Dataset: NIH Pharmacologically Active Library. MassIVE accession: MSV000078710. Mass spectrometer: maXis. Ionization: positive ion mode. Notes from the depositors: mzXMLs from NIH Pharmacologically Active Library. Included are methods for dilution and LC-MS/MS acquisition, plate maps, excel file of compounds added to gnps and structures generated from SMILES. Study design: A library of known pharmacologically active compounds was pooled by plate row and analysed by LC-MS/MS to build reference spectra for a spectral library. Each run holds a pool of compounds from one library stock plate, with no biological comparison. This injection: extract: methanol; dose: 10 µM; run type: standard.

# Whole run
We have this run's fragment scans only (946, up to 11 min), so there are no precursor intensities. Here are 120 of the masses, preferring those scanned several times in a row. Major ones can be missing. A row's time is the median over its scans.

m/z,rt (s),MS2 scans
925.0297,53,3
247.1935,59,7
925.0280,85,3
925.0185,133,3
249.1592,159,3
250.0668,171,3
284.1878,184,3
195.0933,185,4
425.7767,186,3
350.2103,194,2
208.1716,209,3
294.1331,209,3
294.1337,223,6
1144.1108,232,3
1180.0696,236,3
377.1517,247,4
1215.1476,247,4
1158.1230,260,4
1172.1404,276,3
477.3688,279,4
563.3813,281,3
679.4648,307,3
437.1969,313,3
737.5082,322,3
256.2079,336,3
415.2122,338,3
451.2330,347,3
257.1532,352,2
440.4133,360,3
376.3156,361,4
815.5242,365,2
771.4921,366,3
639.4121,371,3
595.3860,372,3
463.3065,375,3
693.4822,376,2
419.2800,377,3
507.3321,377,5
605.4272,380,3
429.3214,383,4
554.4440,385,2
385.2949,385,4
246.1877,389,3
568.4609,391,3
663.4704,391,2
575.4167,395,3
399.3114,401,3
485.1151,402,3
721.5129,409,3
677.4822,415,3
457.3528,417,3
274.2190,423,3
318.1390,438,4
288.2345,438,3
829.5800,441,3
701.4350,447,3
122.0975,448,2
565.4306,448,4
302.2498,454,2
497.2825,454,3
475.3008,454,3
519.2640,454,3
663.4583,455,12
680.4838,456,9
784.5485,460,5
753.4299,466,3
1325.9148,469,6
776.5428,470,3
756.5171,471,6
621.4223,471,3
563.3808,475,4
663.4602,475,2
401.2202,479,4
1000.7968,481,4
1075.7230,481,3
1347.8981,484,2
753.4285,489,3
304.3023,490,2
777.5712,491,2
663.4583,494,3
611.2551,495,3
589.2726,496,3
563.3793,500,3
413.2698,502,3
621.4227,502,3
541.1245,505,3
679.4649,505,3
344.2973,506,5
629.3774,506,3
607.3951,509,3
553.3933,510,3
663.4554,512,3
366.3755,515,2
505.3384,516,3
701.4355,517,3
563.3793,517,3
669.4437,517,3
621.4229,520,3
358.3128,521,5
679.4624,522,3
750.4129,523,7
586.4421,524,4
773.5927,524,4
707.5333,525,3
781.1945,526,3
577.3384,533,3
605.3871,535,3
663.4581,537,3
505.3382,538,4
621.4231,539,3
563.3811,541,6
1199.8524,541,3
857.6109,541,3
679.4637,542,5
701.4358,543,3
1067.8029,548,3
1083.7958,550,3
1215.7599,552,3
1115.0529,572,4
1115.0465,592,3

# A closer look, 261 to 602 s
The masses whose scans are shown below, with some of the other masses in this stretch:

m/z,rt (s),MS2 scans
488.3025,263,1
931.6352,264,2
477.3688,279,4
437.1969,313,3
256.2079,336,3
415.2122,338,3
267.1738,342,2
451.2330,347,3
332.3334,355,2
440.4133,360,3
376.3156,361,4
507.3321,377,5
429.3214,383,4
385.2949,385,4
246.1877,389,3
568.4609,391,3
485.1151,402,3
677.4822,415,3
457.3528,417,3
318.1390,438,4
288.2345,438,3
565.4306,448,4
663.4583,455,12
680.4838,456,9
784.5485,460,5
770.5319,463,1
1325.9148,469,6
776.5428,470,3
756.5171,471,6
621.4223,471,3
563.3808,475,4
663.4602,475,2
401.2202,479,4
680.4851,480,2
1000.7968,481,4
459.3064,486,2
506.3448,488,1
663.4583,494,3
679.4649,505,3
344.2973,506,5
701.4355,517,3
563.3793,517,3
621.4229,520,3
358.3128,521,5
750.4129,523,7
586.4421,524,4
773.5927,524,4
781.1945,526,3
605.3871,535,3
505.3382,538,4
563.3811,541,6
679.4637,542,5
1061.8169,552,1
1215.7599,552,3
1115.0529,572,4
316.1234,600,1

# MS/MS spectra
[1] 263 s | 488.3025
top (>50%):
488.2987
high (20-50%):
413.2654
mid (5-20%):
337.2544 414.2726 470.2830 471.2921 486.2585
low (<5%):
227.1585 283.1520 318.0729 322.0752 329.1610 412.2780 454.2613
Tentatively glycocholic acid, CC(CCC(=O)NCC(=O)O)C1CCC2C3C(O)CC4CC(O)CCC4(C)C3CC(O)C12C or a related isomer (C26H43NO6, [M+Na]+). Estimated probability 0.66.
Peaks:
488.2987 = C26H43NNaO6+ (precursor)
470.2830 = C26H41NNaO5+ (loss of H2O)
413.2654 = C24H38NaO4+ (loss of C2H5NO2)
227.1585 = C11H24NaO3+

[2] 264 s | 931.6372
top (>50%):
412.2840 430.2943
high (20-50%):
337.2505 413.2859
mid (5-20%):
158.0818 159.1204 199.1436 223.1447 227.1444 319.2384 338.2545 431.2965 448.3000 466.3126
Ion formula C52H87N2O12+; adduct and structure open. Estimated probability 1.00.
Peaks:
430.2943 = C26H40NO4+
412.2840 = C26H38NO3+
227.1444 = C16H19O+
223.1447 = C12H19N2O2+
199.1436 = C10H19N2O2+
158.0818 = C7H12NO3+

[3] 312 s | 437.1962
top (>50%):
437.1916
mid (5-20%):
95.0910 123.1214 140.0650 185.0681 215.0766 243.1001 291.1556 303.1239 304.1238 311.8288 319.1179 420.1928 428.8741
Ion formula probably C24H30NaO6+. Another ion of the same compound would help confirm this.

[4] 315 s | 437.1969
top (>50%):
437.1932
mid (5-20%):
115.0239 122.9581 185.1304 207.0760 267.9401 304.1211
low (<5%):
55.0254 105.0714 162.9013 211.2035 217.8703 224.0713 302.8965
Ion formula probably C24H30NaO6+. Another ion of the same compound would help confirm this.

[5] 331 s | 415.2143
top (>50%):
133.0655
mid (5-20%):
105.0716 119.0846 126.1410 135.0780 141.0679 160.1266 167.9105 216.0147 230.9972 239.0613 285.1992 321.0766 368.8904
Ion formula probably C24H31O6+. This scan alone may not settle the call. Much of the strong signal is not assigned to this ion.

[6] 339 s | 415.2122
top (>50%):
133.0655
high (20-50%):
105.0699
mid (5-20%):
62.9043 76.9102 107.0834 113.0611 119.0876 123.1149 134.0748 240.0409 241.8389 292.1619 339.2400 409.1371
Ion formula probably C24H31O6+. Estimated probability 0.57.
Peaks:
133.0655 = C9H9O+
123.1149 = C9H15+
113.0611 = C6H9O2+
107.0834 = C8H11+
105.0699 = C8H9+

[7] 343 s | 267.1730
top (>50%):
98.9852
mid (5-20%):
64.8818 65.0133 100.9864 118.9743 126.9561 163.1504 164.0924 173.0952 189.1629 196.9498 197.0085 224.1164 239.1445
Ion formula probably C12H28O4P+. This scan alone may not settle the call.

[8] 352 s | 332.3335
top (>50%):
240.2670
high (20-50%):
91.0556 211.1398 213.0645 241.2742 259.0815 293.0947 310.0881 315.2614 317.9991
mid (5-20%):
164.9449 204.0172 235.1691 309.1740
Tentatively Benzyl-dimethyl-tetradecylammonium, CCCCCCCCCCCCCC[N+](C)(C)Cc1ccccc1 or a related isomer (C23H42N, [M]+). Much of the strong signal is not assigned to this ion.

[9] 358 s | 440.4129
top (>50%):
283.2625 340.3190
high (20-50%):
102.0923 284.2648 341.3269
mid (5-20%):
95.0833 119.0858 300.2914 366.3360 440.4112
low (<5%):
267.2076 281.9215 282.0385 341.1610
C27H54NO3+; most likely C27H53NO3 as [M+H]+. No structure assigned. Estimated probability 0.93.
Peaks:
440.4112 = C27H54NO3+ (precursor)
366.3360 = C23H44NO2+ (loss of C4H10O)
340.3190 = C21H42NO2+
300.2914 = C18H38NO2+
283.2625 = C18H35O2+
119.0858 = C9H11+
102.0923 = C5H12NO+
Candidates for C27H53NO3 [M+H]+, with the chance of each:
CCCCCCCCCCCCCCCC(=O)OCCN1C(C)(C)CC(O)CC1(C)C (in silico): 0.21
none of these: 0.79

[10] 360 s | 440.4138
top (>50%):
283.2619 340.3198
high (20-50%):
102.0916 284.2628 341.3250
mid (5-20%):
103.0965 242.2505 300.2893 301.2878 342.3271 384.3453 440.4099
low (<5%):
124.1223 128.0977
C27H54NO3+; most likely C27H53NO3 as [M+H]+. No structure assigned. Estimated probability 0.93. Likely class: Fatty Acyls.
Peaks:
440.4099 = C27H54NO3+ (precursor)
384.3453 = C23H46NO3+ (loss of C4H8)
340.3198 = C21H42NO2+
300.2893 = C18H38NO2+
283.2619 = C18H35O2+
102.0916 = C5H12NO+
Candidates for C27H53NO3 [M+H]+, with the chance of each:
CCCCCCCCCCCCCCCC(=O)OCCN1C(C)(C)CC(O)CC1(C)C (in silico): 0.21
none of these: 0.79

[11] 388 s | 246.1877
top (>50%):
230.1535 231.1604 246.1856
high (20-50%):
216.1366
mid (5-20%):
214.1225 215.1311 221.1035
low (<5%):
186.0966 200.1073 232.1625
C16H24NO+; most likely C16H23NO as [M+H]+. No structure assigned. Estimated probability 0.91.
Peaks:
246.1856 = C16H24NO+ (precursor)
230.1535 = C15H20NO+ (loss of CH4)
216.1366 = C14H18NO+ (loss of C2H6)
Candidates for C16H23NO [M+H]+, with the chance of each:
5,7-ditert-butyl-2-methyl-1,3-benzoxazole, Cc1nc2cc(C(C)(C)C)cc(C(C)(C)C)c2o1: 0.33
6,8-ditert-butyl-2H-pyrano[2,3-c]pyridine, CC(C)(C)c1cc2c(c(C(C)(C)C)n1)OCC=C2: 0.04
none of these: 0.63

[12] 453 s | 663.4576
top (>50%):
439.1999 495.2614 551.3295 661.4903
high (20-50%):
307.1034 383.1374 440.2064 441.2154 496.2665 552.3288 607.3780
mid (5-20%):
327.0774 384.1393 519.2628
Ion formula C42H64O4P+; adduct and structure open. Estimated probability 0.93. Likely class: Organic phosphoric acids and derivatives.
Peaks:
551.3295 = C34H48O4P+
495.2614 = C30H40O4P+
441.2154 = C26H34O4P+
439.1999 = C26H32O4P+
383.1374 = C22H24O4P+
Candidates for C42H63O4P [M+H]+, with the chance of each:
Tris(2,4-di-tert-butylphenyl)phosphate, CC(C)(C)c1ccc(OP(=O)(Oc2ccc(C(C)(C)C)cc2C(C)(C)C)Oc2ccc(C(C)(C)C)cc2C(C)(C)C)c(C(C)(C)C)c1: 0.43
none of these: 0.57

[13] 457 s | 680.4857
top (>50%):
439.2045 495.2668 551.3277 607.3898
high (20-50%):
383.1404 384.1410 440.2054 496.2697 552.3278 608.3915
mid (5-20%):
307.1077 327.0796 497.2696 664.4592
Ion formula C42H67NO4P+; adduct and structure open. Estimated probability 0.94.
Peaks:
607.3898 = C38H56O4P+ (loss of C4H11N)
552.3278 = C33H47NO4P+
551.3277 = C34H48O4P+
495.2668 = C30H40O4P+
439.2045 = C26H32O4P+
383.1404 = C22H24O4P+

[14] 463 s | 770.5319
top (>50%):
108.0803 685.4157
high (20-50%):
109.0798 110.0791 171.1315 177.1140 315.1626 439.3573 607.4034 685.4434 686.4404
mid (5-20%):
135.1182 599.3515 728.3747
Ion formula probably C42H77NO9P+.

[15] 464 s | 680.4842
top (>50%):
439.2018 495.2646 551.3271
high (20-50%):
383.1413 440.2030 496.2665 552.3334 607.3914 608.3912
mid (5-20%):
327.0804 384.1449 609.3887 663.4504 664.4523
Ion formula C42H67NO4P+; adduct and structure open. Estimated probability 0.94. Likely class: Organic phosphoric acids and derivatives.
Peaks:
663.4504 = C42H64O4P+ (loss of NH3)
608.3912 = C37H55NO4P+ (loss of C5H12)
607.3914 = C38H56O4P+ (loss of C4H11N)
551.3271 = C34H48O4P+
495.2646 = C30H40O4P+
439.2018 = C26H32O4P+
383.1413 = C22H24O4P+

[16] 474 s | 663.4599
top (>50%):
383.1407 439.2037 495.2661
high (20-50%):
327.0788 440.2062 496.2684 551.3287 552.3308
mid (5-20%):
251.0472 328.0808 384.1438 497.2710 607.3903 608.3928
[M+H]+ of C42H63O4P, probably Tris(2,4-di-tert-butylphenyl)phosphate, CC(C)(C)c1ccc(OP(=O)(Oc2ccc(C(C)(C)C)cc2C(C)(C)C)Oc2ccc(C(C)(C)C)cc2C(C)(C)C)c(C(C)(C)C)c1. Estimated probability 0.83. Likely class: Organic phosphoric acids and derivatives.
Peaks:
607.3903 = C38H56O4P+ (loss of C4H8)
551.3287 = C34H48O4P+
495.2661 = C30H40O4P+
439.2037 = C26H32O4P+
383.1407 = C22H24O4P+
Candidates for C42H63O4P [M+H]+, with the chance of each:
Tris(2,4-di-tert-butylphenyl)phosphate, CC(C)(C)c1ccc(OP(=O)(Oc2ccc(C(C)(C)C)cc2C(C)(C)C)Oc2ccc(C(C)(C)C)cc2C(C)(C)C)c(C(C)(C)C)c1: 0.83
none of these: 0.17

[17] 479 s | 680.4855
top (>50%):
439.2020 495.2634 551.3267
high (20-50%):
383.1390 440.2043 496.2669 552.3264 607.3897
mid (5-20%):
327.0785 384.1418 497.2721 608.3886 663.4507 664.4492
Elutes with scan 16, and the two masses fit one molecule, C42H63O4P, as [M+H]+ there and [M+NH4]+ here. That would make the ion C42H67NO4P+.
Peaks:
664.4492 = C41H63NO4P+ (loss of CH4)
663.4507 = C42H64O4P+ (loss of NH3)
608.3886 = C37H55NO4P+ (loss of C5H12)
607.3897 = C38H56O4P+ (loss of C4H11N)
552.3264 = C33H47NO4P+
551.3267 = C34H48O4P+
495.2634 = C30H40O4P+
439.2020 = C26H32O4P+
383.1390 = C22H24O4P+

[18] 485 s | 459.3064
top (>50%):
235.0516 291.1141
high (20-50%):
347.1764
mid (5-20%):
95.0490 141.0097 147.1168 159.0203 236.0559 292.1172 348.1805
C28H44O3P+; most likely C28H43O3P as [M+H]+. No structure assigned. Estimated probability 0.90. Likely class: Benzene and substituted derivatives.
Peaks:
347.1764 = C20H28O3P+
291.1141 = C16H20O3P+
159.0203 = C6H8O3P+
147.1168 = C11H15+
Candidates for C28H43O3P [M+H]+, with the chance of each:
bis(2,4-ditert-butylphenyl) hydrogen phosphite, CC(C)(C)c1ccc(OP(O)Oc2ccc(C(C)(C)C)cc2C(C)(C)C)c(C(C)(C)C)c1: 0.49
bis(3,5-ditert-butylphenyl) hydrogen phosphite, CC(C)(C)c1cc(OP(O)Oc2cc(C(C)(C)C)cc(C(C)(C)C)c2)cc(C(C)(C)C)c1: 0.03
bis(3,4-ditert-butylphenyl) hydrogen phosphite, CC(C)(C)c1ccc(OP(O)Oc2ccc(C(C)(C)C)c(C(C)(C)C)c2)cc1C(C)(C)C: 0.03
none of these: 0.45

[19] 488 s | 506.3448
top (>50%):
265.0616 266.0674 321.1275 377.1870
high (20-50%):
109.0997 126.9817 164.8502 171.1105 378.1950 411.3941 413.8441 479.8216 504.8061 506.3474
Ion formula probably C29H49NO4P+. This scan alone may not settle the call.

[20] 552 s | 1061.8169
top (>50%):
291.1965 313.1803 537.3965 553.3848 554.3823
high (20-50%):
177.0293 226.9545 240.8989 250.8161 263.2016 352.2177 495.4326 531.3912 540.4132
Ion formula probably C60H117O10S2+. Another ion of the same compound would help confirm this. Much of the strong signal is not assigned to this ion.

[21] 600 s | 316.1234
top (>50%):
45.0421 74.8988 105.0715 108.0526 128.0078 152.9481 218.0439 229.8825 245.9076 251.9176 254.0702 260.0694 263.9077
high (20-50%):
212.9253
Ion formula probably C17H19ClN3O+. This scan alone may not settle the call. Much of the strong signal is not assigned to this ion.

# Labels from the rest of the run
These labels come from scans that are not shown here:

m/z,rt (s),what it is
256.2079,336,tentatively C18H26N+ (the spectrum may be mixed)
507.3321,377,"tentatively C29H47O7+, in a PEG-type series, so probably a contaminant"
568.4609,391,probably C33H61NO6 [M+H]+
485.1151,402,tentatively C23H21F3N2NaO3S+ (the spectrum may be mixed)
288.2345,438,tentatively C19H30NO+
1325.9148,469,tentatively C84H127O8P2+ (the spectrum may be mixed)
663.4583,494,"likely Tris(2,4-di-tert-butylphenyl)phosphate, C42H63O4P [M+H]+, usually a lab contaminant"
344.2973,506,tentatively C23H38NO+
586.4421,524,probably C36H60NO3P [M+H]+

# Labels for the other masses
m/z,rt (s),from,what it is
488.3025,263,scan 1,"tentatively glycocholic acid or an isomer, C26H43NO6 [M+Na]+"
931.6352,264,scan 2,C52H87N2O12+
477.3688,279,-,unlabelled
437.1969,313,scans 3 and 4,tentatively C24H30NaO6+
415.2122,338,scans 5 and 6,tentatively C24H31O6+ (the spectrum may be mixed)
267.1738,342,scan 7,tentatively C12H28O4P+
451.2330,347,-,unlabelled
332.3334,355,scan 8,"tentatively Benzyl-dimethyl-tetradecylammonium or an isomer, C23H42N [M]+ (the spectrum may be mixed), usually a lab contaminant"
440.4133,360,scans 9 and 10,probably C27H53NO3 [M+H]+
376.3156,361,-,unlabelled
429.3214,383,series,"probably an ethoxylated polymer, one of a series with steps of C2H4O"
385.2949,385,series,"probably an ethoxylated polymer, one of a series with steps of C2H4O"
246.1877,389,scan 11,probably C16H23NO [M+H]+
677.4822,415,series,"probably an ethoxylated polymer, one of a series with steps of C2H4O"
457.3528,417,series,"probably an ethoxylated polymer, one of a series with steps of C2H4O"
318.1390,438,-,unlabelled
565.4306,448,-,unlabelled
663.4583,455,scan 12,C42H64O4P+
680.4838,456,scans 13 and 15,C42H67NO4P+
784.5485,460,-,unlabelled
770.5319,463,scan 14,tentatively C42H77NO9P+
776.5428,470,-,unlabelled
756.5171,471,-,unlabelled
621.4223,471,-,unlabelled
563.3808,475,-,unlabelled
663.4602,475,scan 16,"likely Tris(2,4-di-tert-butylphenyl)phosphate, C42H63O4P [M+H]+, usually a lab contaminant"
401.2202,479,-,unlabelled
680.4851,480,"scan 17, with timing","probably [M+NH4]+ of the molecule that gives 663.4602 (likely Tris(2,4-di-tert-butylphenyl)phosphate), usually a lab contaminant"
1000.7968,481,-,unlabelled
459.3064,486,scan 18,probably C28H43O3P [M+H]+
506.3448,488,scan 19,tentatively C29H49NO4P+
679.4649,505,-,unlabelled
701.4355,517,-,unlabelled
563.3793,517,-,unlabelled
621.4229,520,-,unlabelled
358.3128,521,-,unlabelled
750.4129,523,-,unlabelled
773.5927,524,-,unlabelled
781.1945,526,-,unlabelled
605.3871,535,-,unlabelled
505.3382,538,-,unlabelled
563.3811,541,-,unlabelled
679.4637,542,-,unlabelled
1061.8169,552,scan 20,tentatively C60H117O10S2+ (the spectrum may be mixed)
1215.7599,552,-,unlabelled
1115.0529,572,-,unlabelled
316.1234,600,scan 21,tentatively C17H19ClN3O+ (the spectrum may be mixed)

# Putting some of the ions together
- At 475 s, 2 masses probably come from one molecule, likely Tris(2,4-di-tert-butylphenyl)phosphate (C42H63O4P), usually a lab contaminant: 663.4602 [M+H]+ and 680.4851 [M+NH4]+.